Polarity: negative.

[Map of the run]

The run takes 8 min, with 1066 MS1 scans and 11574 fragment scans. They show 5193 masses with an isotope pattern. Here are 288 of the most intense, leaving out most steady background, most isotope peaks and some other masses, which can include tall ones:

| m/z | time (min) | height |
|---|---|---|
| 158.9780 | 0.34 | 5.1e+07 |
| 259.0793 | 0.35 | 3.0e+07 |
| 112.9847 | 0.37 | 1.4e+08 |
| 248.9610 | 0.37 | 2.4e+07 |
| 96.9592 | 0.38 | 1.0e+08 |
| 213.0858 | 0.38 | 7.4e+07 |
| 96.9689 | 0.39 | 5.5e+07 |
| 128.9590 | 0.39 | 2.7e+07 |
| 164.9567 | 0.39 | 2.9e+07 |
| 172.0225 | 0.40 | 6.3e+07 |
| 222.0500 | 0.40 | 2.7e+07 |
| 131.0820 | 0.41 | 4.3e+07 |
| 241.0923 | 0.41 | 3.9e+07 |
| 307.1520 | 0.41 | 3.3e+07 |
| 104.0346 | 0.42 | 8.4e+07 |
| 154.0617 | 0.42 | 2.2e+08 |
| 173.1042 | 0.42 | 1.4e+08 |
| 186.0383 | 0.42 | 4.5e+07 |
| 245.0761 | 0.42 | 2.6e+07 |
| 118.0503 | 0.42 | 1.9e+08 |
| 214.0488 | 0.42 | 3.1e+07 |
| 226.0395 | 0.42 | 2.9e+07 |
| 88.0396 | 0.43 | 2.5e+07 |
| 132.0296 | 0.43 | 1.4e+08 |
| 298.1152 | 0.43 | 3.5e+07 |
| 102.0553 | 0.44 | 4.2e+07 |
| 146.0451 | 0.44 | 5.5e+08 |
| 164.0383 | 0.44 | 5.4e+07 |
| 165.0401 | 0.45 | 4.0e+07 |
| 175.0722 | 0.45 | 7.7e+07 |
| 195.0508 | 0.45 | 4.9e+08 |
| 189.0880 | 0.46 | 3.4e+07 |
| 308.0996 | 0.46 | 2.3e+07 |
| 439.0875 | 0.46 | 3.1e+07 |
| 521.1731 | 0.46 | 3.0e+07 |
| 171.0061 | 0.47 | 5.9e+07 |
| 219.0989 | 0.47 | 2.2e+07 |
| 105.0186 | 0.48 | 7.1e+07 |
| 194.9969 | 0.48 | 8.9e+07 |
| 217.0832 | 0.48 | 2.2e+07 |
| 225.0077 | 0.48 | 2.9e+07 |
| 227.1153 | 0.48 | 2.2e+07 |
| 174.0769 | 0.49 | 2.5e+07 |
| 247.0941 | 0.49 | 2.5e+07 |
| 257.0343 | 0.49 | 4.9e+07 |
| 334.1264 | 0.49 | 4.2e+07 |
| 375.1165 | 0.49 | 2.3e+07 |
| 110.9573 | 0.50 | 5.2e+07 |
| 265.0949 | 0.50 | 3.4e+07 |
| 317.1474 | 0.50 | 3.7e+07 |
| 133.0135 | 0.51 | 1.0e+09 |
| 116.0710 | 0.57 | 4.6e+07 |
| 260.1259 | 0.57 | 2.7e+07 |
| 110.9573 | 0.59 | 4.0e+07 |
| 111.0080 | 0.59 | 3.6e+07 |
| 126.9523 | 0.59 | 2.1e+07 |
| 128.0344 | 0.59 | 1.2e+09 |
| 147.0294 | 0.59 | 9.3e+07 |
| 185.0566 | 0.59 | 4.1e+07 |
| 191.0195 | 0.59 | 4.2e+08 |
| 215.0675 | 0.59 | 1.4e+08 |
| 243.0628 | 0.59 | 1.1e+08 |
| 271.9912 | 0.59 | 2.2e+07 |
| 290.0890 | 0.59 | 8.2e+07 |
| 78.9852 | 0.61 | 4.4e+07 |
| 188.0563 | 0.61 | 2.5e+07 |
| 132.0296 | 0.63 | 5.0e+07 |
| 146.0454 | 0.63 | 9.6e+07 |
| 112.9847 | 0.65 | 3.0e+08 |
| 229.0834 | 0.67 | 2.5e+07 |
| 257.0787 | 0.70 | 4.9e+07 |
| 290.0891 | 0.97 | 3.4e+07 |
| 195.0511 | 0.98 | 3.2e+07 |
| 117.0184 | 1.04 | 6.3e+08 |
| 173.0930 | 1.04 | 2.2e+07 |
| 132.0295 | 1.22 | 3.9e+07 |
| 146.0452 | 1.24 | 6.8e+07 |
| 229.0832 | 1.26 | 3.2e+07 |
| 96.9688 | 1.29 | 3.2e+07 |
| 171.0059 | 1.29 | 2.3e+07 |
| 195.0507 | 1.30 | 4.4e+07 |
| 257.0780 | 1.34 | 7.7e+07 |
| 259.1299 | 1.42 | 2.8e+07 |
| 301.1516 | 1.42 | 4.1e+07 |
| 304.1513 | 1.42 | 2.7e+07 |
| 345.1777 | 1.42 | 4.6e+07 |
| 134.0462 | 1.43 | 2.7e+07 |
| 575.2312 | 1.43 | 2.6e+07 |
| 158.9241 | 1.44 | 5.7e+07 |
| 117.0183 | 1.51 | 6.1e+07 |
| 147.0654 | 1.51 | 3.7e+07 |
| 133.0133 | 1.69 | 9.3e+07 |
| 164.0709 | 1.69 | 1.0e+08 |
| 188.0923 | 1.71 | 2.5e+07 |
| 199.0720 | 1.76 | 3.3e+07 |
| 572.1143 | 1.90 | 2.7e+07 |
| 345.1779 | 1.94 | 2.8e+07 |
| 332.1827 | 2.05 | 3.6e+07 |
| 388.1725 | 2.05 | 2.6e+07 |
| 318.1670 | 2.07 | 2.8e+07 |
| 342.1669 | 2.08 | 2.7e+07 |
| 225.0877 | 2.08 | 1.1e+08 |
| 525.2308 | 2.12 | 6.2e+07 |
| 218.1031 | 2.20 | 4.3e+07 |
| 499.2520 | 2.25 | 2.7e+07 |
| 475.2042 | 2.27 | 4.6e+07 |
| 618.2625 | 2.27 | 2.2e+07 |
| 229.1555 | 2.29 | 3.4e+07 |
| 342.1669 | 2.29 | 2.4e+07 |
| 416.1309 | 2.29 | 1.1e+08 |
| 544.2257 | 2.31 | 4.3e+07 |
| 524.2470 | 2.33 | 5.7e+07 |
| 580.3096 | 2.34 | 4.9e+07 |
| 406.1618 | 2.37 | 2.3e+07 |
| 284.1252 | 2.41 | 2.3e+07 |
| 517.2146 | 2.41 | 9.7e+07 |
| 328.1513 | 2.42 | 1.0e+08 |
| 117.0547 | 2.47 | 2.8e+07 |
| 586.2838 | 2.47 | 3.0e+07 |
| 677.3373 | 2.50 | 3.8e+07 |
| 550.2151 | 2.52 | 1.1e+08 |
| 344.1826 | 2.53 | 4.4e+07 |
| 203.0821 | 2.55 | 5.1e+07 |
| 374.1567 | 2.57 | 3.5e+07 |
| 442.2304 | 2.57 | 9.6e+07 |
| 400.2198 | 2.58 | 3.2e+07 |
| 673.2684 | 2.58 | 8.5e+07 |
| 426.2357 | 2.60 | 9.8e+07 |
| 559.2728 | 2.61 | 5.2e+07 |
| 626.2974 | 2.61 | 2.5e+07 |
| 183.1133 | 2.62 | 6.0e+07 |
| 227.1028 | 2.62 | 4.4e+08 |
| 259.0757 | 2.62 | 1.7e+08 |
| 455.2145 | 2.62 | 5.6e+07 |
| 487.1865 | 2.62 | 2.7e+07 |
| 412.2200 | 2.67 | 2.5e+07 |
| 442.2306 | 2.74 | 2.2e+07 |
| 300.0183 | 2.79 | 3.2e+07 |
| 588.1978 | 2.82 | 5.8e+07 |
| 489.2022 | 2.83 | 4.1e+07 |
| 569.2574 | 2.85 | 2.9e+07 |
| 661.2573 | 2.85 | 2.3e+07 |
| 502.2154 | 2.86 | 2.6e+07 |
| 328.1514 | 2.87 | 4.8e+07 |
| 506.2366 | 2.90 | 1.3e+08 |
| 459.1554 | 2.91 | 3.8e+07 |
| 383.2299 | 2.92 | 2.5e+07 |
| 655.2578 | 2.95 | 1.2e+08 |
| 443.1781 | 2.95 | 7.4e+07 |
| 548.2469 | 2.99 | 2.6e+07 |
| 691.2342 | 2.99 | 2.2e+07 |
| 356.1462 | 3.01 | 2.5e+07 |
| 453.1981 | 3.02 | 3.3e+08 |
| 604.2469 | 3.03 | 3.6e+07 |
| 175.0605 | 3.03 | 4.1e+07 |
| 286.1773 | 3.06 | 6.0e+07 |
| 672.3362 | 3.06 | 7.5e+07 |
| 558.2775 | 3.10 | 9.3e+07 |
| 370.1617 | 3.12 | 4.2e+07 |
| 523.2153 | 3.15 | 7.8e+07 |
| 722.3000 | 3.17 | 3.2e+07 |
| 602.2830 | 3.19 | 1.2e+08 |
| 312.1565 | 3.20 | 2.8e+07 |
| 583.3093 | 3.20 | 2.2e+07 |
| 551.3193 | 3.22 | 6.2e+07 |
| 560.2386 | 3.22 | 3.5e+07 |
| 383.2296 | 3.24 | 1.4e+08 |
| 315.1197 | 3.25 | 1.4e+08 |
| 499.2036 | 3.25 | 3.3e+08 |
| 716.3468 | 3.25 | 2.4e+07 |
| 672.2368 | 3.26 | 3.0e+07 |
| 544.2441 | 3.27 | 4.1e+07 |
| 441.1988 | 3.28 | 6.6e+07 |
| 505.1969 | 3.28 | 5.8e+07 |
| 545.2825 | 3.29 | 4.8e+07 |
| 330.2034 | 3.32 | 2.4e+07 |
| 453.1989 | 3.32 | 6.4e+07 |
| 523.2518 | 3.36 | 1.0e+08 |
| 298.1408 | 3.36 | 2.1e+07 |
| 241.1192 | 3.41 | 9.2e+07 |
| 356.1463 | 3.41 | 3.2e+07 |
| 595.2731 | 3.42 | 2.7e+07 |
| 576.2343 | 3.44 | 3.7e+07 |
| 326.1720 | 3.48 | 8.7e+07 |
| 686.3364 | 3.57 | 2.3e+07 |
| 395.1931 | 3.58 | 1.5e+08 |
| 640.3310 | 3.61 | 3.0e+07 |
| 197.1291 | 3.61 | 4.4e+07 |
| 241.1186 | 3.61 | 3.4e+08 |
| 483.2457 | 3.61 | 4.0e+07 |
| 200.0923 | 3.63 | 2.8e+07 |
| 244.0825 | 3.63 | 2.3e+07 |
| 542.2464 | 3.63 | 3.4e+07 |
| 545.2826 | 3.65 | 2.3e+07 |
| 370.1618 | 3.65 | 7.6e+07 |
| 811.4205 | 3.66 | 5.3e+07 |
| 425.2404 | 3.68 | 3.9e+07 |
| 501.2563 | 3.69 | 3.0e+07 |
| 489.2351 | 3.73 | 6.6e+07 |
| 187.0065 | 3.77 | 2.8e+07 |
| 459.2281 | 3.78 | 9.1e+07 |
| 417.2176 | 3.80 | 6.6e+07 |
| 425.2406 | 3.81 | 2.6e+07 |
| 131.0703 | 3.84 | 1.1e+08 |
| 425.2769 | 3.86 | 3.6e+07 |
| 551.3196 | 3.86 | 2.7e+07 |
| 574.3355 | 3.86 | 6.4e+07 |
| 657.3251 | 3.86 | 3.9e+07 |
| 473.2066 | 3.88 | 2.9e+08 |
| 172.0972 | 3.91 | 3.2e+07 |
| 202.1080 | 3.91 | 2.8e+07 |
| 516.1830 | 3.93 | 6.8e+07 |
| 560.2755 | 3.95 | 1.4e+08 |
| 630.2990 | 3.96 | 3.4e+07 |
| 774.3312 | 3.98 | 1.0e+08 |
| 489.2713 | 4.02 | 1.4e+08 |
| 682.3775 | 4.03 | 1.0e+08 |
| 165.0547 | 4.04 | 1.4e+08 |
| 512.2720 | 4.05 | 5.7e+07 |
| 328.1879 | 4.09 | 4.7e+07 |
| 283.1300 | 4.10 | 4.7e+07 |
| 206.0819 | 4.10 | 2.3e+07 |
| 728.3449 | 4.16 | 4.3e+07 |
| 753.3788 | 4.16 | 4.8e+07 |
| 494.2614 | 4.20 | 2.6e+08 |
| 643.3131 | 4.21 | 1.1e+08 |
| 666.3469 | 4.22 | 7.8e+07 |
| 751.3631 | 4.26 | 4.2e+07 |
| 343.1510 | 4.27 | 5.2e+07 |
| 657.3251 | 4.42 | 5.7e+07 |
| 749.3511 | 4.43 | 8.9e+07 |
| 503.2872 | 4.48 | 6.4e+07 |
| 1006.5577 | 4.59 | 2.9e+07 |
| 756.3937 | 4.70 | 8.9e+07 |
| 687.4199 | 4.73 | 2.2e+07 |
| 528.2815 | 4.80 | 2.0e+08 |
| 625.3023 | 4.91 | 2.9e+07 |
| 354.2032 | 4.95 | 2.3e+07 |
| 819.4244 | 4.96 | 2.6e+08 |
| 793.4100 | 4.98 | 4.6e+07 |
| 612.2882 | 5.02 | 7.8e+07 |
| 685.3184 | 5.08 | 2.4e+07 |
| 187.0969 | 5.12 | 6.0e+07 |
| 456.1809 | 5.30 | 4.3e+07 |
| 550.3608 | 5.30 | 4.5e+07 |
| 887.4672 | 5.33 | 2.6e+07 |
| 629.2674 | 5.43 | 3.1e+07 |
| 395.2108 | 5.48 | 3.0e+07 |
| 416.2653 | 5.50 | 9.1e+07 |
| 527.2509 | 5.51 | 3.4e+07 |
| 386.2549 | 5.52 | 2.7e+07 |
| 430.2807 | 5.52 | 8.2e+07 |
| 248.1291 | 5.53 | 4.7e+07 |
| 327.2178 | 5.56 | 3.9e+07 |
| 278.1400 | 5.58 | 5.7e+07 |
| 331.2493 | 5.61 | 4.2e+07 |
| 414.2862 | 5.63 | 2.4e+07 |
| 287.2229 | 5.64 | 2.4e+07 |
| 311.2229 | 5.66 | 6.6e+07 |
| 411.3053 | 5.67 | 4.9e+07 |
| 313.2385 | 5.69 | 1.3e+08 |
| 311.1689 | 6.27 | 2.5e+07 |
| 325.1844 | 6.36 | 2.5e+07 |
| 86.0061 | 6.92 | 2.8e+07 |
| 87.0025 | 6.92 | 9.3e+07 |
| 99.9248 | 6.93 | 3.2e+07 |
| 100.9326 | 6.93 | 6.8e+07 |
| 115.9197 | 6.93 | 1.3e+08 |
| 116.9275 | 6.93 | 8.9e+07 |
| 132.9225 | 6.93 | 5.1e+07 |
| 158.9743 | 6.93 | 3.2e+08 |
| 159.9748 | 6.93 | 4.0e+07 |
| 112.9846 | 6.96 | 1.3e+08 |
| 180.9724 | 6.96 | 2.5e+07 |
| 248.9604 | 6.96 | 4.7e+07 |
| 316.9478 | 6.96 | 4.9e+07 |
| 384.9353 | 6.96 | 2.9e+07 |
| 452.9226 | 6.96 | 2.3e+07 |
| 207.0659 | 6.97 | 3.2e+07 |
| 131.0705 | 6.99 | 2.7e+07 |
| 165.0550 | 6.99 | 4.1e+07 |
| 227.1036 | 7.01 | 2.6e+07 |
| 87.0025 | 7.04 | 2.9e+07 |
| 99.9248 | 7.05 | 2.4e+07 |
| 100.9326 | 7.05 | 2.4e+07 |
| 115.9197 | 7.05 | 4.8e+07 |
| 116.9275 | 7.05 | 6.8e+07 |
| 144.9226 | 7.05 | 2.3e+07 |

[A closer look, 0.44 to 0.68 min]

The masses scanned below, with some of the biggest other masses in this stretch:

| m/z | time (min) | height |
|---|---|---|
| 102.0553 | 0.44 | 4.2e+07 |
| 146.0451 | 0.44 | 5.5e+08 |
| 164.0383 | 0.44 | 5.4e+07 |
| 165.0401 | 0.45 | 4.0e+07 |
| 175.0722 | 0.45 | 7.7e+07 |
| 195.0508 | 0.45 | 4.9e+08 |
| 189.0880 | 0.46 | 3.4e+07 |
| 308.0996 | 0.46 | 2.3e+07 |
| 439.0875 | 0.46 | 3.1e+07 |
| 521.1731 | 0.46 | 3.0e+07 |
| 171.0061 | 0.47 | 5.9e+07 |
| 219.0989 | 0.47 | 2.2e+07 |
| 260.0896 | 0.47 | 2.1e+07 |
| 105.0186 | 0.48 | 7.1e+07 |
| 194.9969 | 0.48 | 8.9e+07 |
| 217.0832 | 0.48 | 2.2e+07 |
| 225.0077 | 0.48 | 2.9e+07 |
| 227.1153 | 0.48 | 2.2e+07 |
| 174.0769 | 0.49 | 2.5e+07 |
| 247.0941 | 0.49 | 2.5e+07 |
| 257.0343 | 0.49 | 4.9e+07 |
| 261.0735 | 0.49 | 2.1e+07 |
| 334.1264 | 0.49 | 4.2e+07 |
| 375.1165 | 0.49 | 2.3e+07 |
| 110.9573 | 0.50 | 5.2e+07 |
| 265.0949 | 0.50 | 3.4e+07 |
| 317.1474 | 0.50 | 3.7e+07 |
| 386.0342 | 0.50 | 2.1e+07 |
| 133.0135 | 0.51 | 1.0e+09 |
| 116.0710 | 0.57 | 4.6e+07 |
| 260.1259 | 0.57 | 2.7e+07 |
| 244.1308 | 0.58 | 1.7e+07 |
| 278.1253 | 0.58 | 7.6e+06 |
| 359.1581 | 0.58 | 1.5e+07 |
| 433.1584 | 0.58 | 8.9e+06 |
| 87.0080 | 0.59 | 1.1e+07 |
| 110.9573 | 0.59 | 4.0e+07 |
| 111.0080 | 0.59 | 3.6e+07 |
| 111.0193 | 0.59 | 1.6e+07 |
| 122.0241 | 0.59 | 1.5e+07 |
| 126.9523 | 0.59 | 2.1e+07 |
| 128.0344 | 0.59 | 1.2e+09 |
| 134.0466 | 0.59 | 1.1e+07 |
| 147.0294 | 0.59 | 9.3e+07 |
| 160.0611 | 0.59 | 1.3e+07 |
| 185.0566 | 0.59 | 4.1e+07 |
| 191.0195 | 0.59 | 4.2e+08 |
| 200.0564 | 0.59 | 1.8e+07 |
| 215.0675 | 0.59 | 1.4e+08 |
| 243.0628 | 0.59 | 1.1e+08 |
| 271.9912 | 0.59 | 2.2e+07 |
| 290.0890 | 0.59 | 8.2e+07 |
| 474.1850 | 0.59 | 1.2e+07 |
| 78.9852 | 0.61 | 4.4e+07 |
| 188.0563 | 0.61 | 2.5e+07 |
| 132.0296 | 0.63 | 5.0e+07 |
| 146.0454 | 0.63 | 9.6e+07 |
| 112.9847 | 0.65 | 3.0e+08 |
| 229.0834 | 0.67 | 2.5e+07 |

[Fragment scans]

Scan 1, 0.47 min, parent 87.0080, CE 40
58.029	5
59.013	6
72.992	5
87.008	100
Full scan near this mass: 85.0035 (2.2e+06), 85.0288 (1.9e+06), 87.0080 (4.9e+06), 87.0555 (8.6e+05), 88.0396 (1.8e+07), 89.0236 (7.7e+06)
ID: Best ion formula, uncertain: C3H3O3-. Possibly formed in the source. Confidence 0.74.

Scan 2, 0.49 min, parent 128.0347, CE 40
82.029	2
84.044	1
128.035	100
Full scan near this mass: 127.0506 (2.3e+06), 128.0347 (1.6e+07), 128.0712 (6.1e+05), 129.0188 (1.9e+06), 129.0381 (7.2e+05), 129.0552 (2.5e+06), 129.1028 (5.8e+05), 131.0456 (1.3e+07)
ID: Fragment formulas: 84.044 C4H6NO-, 82.029 C4H4NO-. Composition C5H6NO3-; not identified further. Confidence 1.00.

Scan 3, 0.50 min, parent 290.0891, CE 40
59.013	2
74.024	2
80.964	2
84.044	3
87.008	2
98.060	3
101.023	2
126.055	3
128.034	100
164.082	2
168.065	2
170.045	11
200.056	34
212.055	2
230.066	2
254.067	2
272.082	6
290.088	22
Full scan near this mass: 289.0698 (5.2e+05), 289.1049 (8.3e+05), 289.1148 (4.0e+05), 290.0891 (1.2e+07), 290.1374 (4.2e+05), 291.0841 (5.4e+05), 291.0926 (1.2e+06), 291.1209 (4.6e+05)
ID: Likely formula C11H17NO8 ([M-H]-, ion C11H16NO8-). Confidence 0.99. Likely class: Carboxylic acids and derivatives.

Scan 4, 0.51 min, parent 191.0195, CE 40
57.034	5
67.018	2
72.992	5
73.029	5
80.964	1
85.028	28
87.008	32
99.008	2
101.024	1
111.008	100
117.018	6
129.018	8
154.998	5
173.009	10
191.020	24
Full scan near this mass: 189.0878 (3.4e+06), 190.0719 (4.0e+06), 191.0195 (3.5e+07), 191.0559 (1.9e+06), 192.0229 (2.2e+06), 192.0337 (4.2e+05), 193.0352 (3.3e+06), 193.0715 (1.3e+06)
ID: [M-H]-, C6H8O7, O=C(O)CC(O)(CC(=O)O)C(=O)O, Citric acid [level 2]

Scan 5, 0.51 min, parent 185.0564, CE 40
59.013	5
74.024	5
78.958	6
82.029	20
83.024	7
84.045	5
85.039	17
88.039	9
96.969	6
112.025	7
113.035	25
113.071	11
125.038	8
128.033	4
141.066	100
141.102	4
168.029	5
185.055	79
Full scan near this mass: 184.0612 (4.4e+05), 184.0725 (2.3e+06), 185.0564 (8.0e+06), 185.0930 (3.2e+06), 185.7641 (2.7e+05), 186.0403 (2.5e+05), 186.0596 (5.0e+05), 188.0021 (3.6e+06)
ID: Composition C7H9N2O4-; not identified further. Confidence 1.00.

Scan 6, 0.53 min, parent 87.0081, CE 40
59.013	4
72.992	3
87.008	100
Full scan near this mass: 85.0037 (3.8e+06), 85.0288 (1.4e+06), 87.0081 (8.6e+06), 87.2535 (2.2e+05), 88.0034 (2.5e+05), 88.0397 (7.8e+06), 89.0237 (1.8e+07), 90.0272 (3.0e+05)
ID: Composition C3H3O3-; not identified further. Possibly formed in the source. Confidence 0.95.

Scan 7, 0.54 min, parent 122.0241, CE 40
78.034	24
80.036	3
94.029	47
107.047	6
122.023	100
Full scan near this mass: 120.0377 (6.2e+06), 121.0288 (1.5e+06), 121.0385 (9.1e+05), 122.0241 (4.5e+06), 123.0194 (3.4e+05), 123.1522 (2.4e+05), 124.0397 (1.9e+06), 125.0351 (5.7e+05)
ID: Likely formula C6H5NO2 ([M-H]-, ion C6H4NO2-). Confidence 0.97.
Chance of each structure for C6H5NO2 [M-H]-: Isonicotinic acid, O=C(O)c1ccncc1, p=0.24 | nicotinic acid, O=C(O)c1cccnc1, p=0.10 | 1,4-dihydrofuro[3,4-b]pyrrol-6-one, O=C1OCc2cc[nH]c21, p=0.10 | 2-hydroxy-4-iminocyclohexa-2,5-dien-1-one, N=C1C=CC(=O)C(O)=C1, p=0.06 | 1H-pyrrole-2,5-dicarbaldehyde, O=Cc1ccc(C=O)[nH]1, p=0.05 | none of these, p=0.45

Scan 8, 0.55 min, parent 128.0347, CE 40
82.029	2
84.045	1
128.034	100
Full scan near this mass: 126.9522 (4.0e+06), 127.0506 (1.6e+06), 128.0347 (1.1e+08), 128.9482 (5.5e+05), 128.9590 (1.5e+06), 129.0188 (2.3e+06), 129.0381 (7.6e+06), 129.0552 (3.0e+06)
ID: Peaks explained: 84.045 C4H6NO-, 82.029 C4H4NO-. Composition C5H6NO3-; not identified further. Confidence 1.00. Likely class: Carboxylic acids and derivatives. Possibly formed in the source.

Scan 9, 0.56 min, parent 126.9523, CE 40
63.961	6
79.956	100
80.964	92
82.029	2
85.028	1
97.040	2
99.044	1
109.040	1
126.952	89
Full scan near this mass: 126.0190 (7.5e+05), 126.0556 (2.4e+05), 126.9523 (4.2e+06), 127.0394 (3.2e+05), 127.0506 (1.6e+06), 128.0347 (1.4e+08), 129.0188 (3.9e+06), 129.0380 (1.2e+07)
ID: Likely formula CH4O3S2 ([M-H]-, ion CH3O3S2-). Confidence 0.99.
Chance of each structure for CH4O3S2 [M-H]-: sulfanylmethanesulfonic acid, O=S(=O)(O)CS, p=0.38 | sulfosulfanylmethane, CSS(=O)(=O)O, p=0.37 | none of these, p=0.25

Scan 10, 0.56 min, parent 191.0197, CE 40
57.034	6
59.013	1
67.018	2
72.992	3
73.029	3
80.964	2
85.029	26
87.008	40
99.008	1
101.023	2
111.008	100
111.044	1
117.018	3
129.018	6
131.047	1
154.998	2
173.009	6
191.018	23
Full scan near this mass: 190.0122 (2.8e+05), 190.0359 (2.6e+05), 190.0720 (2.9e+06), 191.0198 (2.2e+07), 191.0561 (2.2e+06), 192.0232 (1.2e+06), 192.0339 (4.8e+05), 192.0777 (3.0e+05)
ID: Citric acid, C6H8O7, [M-H]-, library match (level 2). SMILES O=C(O)CC(O)(CC(=O)O)C(=O)O

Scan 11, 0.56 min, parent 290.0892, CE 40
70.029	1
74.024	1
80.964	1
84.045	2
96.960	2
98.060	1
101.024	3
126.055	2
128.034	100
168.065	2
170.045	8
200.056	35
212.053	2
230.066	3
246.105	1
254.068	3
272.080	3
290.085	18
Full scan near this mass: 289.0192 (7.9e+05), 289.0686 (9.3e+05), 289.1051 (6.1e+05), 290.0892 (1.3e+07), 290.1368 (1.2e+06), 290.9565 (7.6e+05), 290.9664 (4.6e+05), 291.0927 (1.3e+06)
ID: Likely formula C11H17NO8 ([M-H]-, ion C11H16NO8-). Confidence 0.99. Likely class: Carboxylic acids and derivatives.

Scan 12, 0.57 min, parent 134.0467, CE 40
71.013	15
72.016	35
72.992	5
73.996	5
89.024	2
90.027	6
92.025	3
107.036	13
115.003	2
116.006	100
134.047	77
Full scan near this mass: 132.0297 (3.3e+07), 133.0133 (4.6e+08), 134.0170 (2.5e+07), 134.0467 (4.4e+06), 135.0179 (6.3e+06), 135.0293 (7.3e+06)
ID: Composition C5H4N5-; not identified further. Much of the strong signal is not assigned to this ion. The spectrum may be mixed.

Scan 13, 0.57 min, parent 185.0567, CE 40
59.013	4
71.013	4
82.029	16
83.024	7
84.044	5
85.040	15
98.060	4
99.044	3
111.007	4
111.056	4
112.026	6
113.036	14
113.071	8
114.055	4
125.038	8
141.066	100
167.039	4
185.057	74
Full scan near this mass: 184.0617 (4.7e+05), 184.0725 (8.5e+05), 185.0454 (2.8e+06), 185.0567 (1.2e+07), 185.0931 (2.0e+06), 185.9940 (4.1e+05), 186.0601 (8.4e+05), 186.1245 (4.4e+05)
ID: Assigned ions: 141.066 C6H9N2O2-, 113.071 C5H9N2O-, 113.036 C4H5N2O2-, 85.040 C3H5N2O-, 83.024 C3H3N2O-, 82.029 C4H4NO-. Composition C7H9N2O4-; not identified further. Confidence 1.00. Likely class: Carboxylic acids and derivatives. Possibly formed in the source.

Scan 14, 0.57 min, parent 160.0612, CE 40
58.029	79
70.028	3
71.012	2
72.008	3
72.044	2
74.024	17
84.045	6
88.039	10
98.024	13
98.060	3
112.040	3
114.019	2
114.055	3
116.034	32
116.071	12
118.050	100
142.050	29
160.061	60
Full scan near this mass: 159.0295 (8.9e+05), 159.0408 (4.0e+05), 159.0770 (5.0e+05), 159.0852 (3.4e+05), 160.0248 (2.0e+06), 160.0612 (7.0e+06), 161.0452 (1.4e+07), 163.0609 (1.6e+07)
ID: Peaks explained: 142.050 C6H8NO3-, 118.050 C4H8NO3-, 116.034 C4H6NO3-, 98.024 C4H4NO2-, 74.024 C2H4NO2-, 58.029 C2H4NO-. Composition C6H10NO4-; not identified further. Confidence 0.99. Likely class: Carboxylic acids and derivatives.

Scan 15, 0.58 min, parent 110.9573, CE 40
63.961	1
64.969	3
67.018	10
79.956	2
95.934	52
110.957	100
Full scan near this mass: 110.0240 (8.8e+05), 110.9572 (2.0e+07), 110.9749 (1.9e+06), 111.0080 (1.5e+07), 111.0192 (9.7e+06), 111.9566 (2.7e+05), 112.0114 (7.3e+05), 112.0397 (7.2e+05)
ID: Reads as inorganic or metal-containing ion. Confidence 0.80. The spectrum may be mixed.

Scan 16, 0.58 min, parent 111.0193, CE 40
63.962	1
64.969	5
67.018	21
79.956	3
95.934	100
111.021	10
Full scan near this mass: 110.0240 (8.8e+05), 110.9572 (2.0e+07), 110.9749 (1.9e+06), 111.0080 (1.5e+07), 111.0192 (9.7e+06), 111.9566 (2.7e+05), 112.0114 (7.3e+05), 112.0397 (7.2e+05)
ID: Reads as inorganic or metal-containing ion. Confidence 0.80. The spectrum may be mixed.

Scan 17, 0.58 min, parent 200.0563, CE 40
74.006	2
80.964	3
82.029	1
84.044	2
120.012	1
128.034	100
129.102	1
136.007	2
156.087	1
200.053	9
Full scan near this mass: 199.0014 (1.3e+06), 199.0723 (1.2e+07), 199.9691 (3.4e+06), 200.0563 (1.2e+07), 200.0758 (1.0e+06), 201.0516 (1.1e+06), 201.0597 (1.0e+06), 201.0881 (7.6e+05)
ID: Appears at about the same time as scan 3, whose fragments include this mass, so it may be a piece formed before the scan. Going by this scan only: Best ion formula, uncertain: C8H10NO5-. Confidence 0.78.

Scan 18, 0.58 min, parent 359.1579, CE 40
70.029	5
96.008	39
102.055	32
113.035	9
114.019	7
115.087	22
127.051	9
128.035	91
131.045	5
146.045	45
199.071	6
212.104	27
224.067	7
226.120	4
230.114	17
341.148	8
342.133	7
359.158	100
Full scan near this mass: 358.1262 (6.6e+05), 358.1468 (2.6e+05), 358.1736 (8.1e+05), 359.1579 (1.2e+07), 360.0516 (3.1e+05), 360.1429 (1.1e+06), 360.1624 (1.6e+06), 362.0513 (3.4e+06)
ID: Formula candidates: C12H28N2O8P-, score 0.50; C19H23N2O5-, score 0.38. Precursor loses C5H7NO3 to 230.114. Small ions: 128.035 C5H6NO3-, 115.087 C5H11N2O-, 114.019 C4H4NO3-, 102.055 C4H8NO2-, 96.008 C4H2NO2-.

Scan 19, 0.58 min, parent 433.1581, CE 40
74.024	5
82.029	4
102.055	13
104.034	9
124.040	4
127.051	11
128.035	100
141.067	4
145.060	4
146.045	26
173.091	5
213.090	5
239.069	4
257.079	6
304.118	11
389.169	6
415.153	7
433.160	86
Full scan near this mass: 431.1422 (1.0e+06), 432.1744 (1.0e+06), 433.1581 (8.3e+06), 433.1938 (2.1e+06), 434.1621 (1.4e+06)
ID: Formula candidates: C14H30N2O11P-, score 0.08. Small ions: 128.035 C5H6NO3-, 104.034 C3H6NO3-, 102.055 C4H8NO2-.

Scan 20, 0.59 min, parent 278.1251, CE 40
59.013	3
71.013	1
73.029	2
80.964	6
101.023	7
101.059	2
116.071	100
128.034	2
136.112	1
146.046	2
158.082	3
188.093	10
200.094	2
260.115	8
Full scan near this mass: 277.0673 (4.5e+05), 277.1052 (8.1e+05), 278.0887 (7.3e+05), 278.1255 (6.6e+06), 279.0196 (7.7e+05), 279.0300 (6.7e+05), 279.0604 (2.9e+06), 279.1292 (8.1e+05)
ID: Likely formula C11H21NO7 ([M-H]-, ion C11H20NO7-). Confidence 0.97.

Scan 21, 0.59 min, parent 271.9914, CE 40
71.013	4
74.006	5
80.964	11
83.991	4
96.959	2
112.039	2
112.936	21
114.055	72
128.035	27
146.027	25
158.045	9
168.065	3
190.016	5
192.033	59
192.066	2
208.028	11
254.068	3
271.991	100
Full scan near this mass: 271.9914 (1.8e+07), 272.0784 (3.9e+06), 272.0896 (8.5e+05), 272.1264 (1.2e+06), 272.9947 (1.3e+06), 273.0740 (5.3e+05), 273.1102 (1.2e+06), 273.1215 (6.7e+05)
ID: Likely formula C6H11NO7S2 ([M-H]-, ion C6H10NO7S2-). Confidence 0.96.
Chance of each structure for C6H11NO7S2 [M-H]-: CC(O)C(=O)NC(CSS(=O)(=O)O)C(=O)O (in silico), p=0.16 | CC(NC(CSS(=O)(=O)O)C(=O)O)C(=O)O (in silico), p=0.04 | none of these, p=0.80

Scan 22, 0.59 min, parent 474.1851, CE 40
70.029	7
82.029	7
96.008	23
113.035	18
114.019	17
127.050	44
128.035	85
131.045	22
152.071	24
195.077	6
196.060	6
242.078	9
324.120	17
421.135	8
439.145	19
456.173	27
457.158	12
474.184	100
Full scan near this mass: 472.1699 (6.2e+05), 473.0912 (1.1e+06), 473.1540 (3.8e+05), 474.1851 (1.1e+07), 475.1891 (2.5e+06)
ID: Formula candidates: C23H28N3O8-, score 0.46. Precursor loses H2O to 456.173, H2O + NH3 to 439.145. Small ions: 128.035 C5H6NO3-, 114.019 C4H4NO3-, 96.008 C4H2NO2-, 82.029 C4H4NO-, 70.029 C3H4NO-.

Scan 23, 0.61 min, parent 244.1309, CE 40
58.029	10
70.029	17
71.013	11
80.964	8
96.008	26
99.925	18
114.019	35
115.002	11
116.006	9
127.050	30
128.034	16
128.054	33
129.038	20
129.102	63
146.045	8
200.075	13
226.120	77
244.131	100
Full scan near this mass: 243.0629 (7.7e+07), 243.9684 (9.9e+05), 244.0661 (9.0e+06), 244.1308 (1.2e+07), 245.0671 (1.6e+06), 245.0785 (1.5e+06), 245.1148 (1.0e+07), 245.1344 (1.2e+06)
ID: Precursor loses H2O to 226.120. Small ions: 128.034 C5H6NO3-, 115.002 C4H3O4-, 114.019 C4H4NO3-, 96.008 C4H2NO2-, 70.029 C3H4NO-.

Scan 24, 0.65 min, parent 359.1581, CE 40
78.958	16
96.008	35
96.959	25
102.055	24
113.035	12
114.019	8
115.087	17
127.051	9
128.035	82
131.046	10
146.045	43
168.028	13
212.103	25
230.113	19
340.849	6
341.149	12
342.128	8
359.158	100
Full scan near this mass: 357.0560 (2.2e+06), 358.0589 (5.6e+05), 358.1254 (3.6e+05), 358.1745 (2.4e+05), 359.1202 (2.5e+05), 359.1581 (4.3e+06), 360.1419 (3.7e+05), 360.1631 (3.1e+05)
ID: Formula candidates: C12H28N2O8P-, score 0.64; C14H23N4O7-, score 0.14; C15H19N8O3-, score 0.13. Assuming C12H28N2O8P-: assigned product ions: 146.045 C5H8NO4-, 128.035 C5H6NO3-, 96.008 C4H2NO2-. Precursor loses C5H7NO3 to 230.113.

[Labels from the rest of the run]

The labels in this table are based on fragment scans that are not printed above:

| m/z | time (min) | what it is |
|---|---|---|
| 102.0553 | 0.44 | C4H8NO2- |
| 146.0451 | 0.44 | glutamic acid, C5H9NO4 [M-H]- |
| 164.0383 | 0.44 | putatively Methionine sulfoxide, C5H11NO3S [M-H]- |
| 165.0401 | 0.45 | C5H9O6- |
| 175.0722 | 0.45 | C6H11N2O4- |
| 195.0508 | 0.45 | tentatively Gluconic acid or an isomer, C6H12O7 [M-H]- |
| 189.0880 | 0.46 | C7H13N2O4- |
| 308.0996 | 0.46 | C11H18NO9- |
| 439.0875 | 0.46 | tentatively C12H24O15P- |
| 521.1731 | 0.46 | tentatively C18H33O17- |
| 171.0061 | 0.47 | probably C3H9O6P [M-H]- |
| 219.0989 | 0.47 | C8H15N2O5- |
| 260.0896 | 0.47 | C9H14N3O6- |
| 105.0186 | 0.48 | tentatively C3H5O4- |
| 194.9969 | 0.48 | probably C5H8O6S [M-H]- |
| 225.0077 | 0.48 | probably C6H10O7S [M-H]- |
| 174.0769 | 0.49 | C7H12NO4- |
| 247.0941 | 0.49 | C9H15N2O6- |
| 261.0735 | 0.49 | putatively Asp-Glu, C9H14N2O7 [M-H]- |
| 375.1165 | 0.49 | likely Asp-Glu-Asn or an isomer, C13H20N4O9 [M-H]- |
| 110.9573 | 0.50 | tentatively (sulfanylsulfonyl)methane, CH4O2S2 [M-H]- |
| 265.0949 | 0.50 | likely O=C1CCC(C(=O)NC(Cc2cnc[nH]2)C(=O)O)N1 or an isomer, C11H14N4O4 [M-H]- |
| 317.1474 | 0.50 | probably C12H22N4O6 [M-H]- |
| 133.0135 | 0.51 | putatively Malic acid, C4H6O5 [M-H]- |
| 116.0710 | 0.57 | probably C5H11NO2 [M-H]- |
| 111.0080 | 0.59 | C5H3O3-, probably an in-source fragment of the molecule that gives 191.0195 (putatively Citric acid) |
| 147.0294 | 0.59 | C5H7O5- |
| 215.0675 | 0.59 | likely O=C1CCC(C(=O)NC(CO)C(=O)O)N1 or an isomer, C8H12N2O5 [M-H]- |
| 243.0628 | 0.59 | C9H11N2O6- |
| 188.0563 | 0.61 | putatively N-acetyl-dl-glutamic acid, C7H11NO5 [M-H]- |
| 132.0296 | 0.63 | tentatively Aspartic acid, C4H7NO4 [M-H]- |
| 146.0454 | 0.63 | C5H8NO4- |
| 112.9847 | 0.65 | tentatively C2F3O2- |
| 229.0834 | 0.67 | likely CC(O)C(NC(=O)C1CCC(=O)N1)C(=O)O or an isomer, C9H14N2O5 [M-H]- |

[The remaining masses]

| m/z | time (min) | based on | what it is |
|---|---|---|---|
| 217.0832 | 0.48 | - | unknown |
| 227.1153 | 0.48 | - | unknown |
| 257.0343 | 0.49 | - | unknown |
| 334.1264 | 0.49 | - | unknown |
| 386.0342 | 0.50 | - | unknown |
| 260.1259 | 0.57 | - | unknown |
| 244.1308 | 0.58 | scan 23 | unknown |
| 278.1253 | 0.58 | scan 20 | probably C11H21NO7 [M-H]- |
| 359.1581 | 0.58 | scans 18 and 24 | unknown |
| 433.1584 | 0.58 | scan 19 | unknown |
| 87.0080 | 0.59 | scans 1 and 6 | tentatively C3H3O3- |
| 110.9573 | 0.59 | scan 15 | probably an inorganic or metal-containing ion |
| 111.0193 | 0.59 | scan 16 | probably an inorganic or metal-containing ion |
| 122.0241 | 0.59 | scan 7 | probably C6H5NO2 [M-H]- |
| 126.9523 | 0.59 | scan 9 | probably CH4O3S2 [M-H]- |
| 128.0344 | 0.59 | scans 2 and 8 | C5H6NO3- |
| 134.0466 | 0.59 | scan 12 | probably C5H4N5- (the spectrum may be mixed) |
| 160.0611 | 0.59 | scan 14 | C6H10NO4- |
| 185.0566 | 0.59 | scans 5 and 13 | C7H9N2O4- |
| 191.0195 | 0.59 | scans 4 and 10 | putatively Citric acid, C6H8O7 [M-H]- |
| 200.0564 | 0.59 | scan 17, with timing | C8H10NO5-, probably an in-source fragment of the molecule that gives 290.0890 (C11H17NO8) |
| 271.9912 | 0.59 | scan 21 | probably C6H11NO7S2 [M-H]- |
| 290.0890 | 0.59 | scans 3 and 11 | probably C11H17NO8 [M-H]- |
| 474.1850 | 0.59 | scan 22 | unknown |
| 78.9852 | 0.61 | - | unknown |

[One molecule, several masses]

- At 0.59 min, 2 masses probably come from one molecule, putatively Citric acid (C6H8O7): 191.0195 [M-H]- and 111.0080 fragment.
- At 0.59 min, 2 masses probably come from one molecule, C11H17NO8: 290.0890 [M-H]- and 200.0564 fragment.